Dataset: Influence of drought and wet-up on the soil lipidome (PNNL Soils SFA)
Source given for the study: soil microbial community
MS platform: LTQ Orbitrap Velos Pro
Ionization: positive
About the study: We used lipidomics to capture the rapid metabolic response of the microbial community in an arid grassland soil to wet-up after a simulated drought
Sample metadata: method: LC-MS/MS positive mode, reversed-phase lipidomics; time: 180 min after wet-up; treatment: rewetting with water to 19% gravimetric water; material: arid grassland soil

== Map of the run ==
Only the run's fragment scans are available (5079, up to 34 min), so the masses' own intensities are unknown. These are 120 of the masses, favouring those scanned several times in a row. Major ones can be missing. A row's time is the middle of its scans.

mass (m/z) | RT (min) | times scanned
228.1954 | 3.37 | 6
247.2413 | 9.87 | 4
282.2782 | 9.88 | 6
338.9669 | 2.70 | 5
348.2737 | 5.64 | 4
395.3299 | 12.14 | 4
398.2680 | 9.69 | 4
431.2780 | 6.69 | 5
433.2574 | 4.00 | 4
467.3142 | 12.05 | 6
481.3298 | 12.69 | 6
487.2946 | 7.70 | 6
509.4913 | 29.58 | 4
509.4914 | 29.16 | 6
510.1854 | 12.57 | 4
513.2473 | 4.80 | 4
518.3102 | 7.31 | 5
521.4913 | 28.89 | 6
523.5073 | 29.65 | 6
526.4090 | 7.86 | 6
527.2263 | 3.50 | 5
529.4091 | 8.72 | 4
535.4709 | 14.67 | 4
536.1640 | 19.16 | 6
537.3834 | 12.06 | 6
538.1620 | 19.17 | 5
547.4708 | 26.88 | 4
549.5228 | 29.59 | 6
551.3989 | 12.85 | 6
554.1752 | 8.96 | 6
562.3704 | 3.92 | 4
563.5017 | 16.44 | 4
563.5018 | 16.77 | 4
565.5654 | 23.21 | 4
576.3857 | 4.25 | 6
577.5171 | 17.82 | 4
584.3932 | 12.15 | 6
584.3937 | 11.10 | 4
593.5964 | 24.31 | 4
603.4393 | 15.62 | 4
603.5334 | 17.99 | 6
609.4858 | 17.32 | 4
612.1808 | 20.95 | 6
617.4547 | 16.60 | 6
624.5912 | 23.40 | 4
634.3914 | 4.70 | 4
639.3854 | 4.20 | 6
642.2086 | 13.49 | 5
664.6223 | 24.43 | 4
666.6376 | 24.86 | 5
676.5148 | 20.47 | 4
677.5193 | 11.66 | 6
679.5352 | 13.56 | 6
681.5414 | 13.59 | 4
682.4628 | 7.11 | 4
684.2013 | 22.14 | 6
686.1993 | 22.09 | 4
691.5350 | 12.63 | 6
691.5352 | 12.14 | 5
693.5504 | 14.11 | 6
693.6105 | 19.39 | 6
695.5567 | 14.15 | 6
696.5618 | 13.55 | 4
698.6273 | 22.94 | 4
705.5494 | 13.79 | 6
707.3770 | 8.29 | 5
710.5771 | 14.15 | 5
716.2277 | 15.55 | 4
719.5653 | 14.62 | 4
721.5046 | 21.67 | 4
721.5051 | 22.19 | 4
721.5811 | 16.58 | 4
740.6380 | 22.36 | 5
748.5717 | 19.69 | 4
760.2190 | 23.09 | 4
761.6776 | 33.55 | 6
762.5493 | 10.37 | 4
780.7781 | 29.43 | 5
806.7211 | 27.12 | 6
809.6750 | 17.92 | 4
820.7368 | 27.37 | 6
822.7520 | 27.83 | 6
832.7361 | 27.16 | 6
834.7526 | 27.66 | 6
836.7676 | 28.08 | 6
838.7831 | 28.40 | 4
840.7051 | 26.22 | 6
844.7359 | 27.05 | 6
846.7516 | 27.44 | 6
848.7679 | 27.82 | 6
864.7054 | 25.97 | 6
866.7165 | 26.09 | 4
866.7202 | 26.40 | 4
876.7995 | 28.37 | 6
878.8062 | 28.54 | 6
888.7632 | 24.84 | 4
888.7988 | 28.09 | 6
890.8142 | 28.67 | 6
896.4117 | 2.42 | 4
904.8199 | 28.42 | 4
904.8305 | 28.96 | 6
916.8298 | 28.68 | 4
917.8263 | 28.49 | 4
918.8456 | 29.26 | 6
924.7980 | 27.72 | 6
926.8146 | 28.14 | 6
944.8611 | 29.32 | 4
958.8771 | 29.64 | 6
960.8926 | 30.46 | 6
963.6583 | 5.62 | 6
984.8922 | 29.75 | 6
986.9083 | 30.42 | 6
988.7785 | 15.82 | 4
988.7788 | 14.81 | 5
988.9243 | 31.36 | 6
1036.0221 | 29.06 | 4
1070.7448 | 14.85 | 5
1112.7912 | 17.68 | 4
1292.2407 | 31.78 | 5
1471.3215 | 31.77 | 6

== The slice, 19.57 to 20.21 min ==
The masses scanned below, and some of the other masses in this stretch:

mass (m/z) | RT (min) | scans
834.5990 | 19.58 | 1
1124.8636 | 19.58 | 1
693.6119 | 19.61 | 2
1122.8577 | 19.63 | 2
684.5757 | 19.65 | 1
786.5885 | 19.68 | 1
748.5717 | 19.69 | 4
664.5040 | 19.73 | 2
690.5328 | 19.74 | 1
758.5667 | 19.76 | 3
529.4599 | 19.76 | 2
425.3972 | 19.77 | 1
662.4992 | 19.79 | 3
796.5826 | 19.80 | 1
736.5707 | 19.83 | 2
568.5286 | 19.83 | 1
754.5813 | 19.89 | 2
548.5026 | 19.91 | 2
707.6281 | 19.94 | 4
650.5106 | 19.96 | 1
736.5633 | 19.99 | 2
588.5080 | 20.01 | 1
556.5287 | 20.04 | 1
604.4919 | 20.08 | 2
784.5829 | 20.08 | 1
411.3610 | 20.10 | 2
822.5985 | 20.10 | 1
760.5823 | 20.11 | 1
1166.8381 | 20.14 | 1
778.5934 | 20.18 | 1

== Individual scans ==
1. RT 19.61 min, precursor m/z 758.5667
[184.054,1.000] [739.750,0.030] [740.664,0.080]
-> Ion formula probably C42H81NO8P+. A better scan would help confirm this.

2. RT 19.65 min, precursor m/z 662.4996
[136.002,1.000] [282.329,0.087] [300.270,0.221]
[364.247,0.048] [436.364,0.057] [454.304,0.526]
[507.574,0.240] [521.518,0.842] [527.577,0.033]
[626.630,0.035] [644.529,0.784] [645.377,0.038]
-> Likely inorganic or metal-containing ion. A better scan would help confirm this. Confidence 0.78.

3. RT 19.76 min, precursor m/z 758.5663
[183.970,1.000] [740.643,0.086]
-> Ion formula probably C42H81NO8P+. A better scan would help confirm this. Some main peaks are unassigned, so the spectrum may be mixed.

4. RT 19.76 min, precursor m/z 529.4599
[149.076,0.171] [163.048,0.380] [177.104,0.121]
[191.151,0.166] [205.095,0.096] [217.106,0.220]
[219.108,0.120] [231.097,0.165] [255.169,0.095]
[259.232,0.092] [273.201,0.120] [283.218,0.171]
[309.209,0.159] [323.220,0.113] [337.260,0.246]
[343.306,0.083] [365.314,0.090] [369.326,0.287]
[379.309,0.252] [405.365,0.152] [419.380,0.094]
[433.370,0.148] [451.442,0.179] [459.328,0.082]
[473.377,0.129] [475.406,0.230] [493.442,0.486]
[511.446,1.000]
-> Composition C35H61O3+; not identified further. A better scan would help confirm this. Some main peaks are unassigned, so the spectrum may be mixed.

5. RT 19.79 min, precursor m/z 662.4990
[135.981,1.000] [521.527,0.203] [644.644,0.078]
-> Likely inorganic or metal-containing ion. Confidence 0.65.

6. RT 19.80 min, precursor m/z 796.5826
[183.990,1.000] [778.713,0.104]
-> Ion formula probably C45H83NO8P+. Some main peaks are unassigned, so the spectrum may be mixed.

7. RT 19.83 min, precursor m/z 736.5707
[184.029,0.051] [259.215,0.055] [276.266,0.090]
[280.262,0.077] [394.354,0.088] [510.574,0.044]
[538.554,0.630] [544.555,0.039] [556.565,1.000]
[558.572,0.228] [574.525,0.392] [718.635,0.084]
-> Ion C43H78NO8+, likely [M+H]+ of C43H77NO8; structure open. Confidence 0.84. Class: Sphingolipids. A better scan would help confirm this.
Peak assignments:
m/z 280.262 C18H34NO+
m/z 538.554 C35H72NO2+
m/z 556.565 C35H74NO3+

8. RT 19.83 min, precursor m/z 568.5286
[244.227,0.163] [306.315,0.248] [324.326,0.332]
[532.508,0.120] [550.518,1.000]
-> Tentatively the lipid Cer 35:1;O3 (C35H69NO4, [M+H]+). Confidence 0.57.
Peak assignments:
m/z 244.227 C14H30NO2+
m/z 306.315 C21H40N+
m/z 324.326 C21H42NO+
m/z 532.508 C35H66NO2+ (loss of 2 H2O)
m/z 550.518 C35H68NO3+ (loss of H2O)

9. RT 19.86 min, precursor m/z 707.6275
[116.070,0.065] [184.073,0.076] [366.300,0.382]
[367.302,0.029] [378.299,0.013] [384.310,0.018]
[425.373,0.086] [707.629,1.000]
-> Candidate ion formulas, none certain: C43H83N2O5+ 0.80. If C43H83N2O5+: peaks explained: 425.373 C25H49N2O3+, 384.310 C22H42NO4+, 366.300 C22H40NO3+, 116.070 C5H10NO2+. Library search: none.

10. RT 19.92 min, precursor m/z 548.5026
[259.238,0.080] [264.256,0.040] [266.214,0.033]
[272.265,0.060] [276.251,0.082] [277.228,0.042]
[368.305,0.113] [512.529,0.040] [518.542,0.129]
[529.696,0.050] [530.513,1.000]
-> Composition C35H66NO3+; not identified further. A better scan would help confirm this. Some main peaks are unassigned, so the spectrum may be mixed.

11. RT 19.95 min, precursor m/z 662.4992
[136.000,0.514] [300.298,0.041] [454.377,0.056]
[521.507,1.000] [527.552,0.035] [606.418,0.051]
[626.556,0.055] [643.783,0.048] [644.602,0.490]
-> Likely inorganic or metal-containing ion. Confidence 0.80.

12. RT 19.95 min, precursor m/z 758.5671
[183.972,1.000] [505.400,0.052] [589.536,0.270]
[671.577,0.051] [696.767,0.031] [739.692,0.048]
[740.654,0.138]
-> Ion formula probably C42H81NO8P+. A better scan would help confirm this. Some main peaks are unassigned, so the spectrum may be mixed.

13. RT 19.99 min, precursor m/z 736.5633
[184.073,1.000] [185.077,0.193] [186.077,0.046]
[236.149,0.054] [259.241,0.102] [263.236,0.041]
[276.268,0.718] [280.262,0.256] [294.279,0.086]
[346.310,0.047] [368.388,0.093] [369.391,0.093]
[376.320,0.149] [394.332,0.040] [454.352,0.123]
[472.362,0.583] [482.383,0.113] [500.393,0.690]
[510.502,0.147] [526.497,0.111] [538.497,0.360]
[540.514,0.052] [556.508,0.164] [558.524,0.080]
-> Candidate ion formulas, none certain: C43H79NO6P+ 0.29. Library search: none.

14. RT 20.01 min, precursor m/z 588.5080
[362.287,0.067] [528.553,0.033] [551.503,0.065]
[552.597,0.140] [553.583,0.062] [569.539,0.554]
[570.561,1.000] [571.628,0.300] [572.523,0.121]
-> Likely inorganic or metal-containing ion. Confidence 0.65.

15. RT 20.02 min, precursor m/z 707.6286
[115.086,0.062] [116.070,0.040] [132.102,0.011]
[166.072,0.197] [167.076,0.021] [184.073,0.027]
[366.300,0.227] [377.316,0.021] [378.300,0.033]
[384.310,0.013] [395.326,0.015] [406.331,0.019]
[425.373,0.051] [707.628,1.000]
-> Ion formula probably C43H83N2O5+. Confidence 0.56.
Structure candidates for C43H82N2O5 [M+H]+, most likely first:
0.41 CCCCCCCCC=CCCCCCCCC(=O)OC(CCCCCCCCCCC)CCCCCCCC(=O)NC(CCCN)C(=O)O
0.05 CCCCCCCCC=CC(CCCCCCC(=O)NC(CCCN)C(=O)O)OC(=O)CCCCCCCCCCCCCCCCCCC
0.54 none of these
Peak assignments:
m/z 115.086 C5H11N2O+
m/z 116.070 C5H10NO2+
m/z 132.102 C6H14NO2+
m/z 366.300 C22H40NO3+
m/z 377.316 C23H41N2O2+
m/z 378.300 C23H40NO3+
m/z 384.310 C22H42NO4+
m/z 395.326 C23H43N2O3+
m/z 406.331 C25H44NO3+
m/z 425.373 C25H49N2O3+
m/z 707.628 C43H83N2O5+ precursor

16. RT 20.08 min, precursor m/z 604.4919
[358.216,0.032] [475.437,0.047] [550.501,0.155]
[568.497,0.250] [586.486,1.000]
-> Composition C37H66NO5+; not identified further. A better scan would help confirm this.

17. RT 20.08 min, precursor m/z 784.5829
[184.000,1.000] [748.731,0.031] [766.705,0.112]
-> Likely the lipid PC 36:3 (C44H82NO8P, [M+H]+). Confidence 0.80.
Peak assignments:
m/z 184.000 C3H7NO6P+

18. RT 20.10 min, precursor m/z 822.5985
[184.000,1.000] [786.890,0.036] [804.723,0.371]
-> Ion formula probably C47H85NO8P+. Confidence 0.71.
Peak assignments:
m/z 184.000 C3H7NO6P+

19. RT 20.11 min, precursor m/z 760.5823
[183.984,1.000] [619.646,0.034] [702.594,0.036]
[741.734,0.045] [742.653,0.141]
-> Ion formula probably C42H83NO8P+. A better scan would help confirm this. Some main peaks are unassigned, so the spectrum may be mixed.

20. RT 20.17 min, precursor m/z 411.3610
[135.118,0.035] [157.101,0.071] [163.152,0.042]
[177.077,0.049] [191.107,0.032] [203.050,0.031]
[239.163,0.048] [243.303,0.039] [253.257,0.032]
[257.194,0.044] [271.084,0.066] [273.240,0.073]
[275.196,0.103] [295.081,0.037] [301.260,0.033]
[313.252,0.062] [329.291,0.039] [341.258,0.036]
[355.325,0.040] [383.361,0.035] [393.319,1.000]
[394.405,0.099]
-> Ion formula probably C29H47O+. A better scan would help confirm this.

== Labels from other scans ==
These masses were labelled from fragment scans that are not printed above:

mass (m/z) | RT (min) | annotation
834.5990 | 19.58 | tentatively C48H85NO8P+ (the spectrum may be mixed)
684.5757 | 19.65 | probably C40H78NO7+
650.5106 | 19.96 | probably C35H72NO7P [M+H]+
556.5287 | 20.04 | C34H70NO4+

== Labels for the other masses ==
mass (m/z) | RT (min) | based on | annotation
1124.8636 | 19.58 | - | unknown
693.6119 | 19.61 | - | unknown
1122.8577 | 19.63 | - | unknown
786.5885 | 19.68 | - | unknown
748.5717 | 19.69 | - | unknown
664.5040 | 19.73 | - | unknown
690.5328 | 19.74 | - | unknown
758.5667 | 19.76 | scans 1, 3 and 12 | tentatively C42H81NO8P+
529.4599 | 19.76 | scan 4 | probably C35H61O3+ (the spectrum may be mixed)
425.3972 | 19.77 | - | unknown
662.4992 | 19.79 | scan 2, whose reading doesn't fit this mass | unknown
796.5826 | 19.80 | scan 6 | tentatively C45H83NO8P+ (the spectrum may be mixed)
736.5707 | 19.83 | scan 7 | probably C43H77NO8 [M+H]+
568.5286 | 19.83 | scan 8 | tentatively Cer 35:1;O3, C35H69NO4 [M+H]+
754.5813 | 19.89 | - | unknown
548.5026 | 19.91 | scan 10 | probably C35H66NO3+ (the spectrum may be mixed)
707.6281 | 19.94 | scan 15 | tentatively C43H83N2O5+
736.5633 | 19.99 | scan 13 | unknown
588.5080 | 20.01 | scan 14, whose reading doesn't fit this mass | unknown
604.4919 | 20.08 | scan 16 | probably C37H66NO5+
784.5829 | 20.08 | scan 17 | likely PC 36:3, C44H82NO8P [M+H]+
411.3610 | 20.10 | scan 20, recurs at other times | tentatively C29H47O+ (perhaps background, or a peak's tail)
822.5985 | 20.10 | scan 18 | tentatively C47H85NO8P+
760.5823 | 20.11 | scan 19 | tentatively C42H83NO8P+ (the spectrum may be mixed)
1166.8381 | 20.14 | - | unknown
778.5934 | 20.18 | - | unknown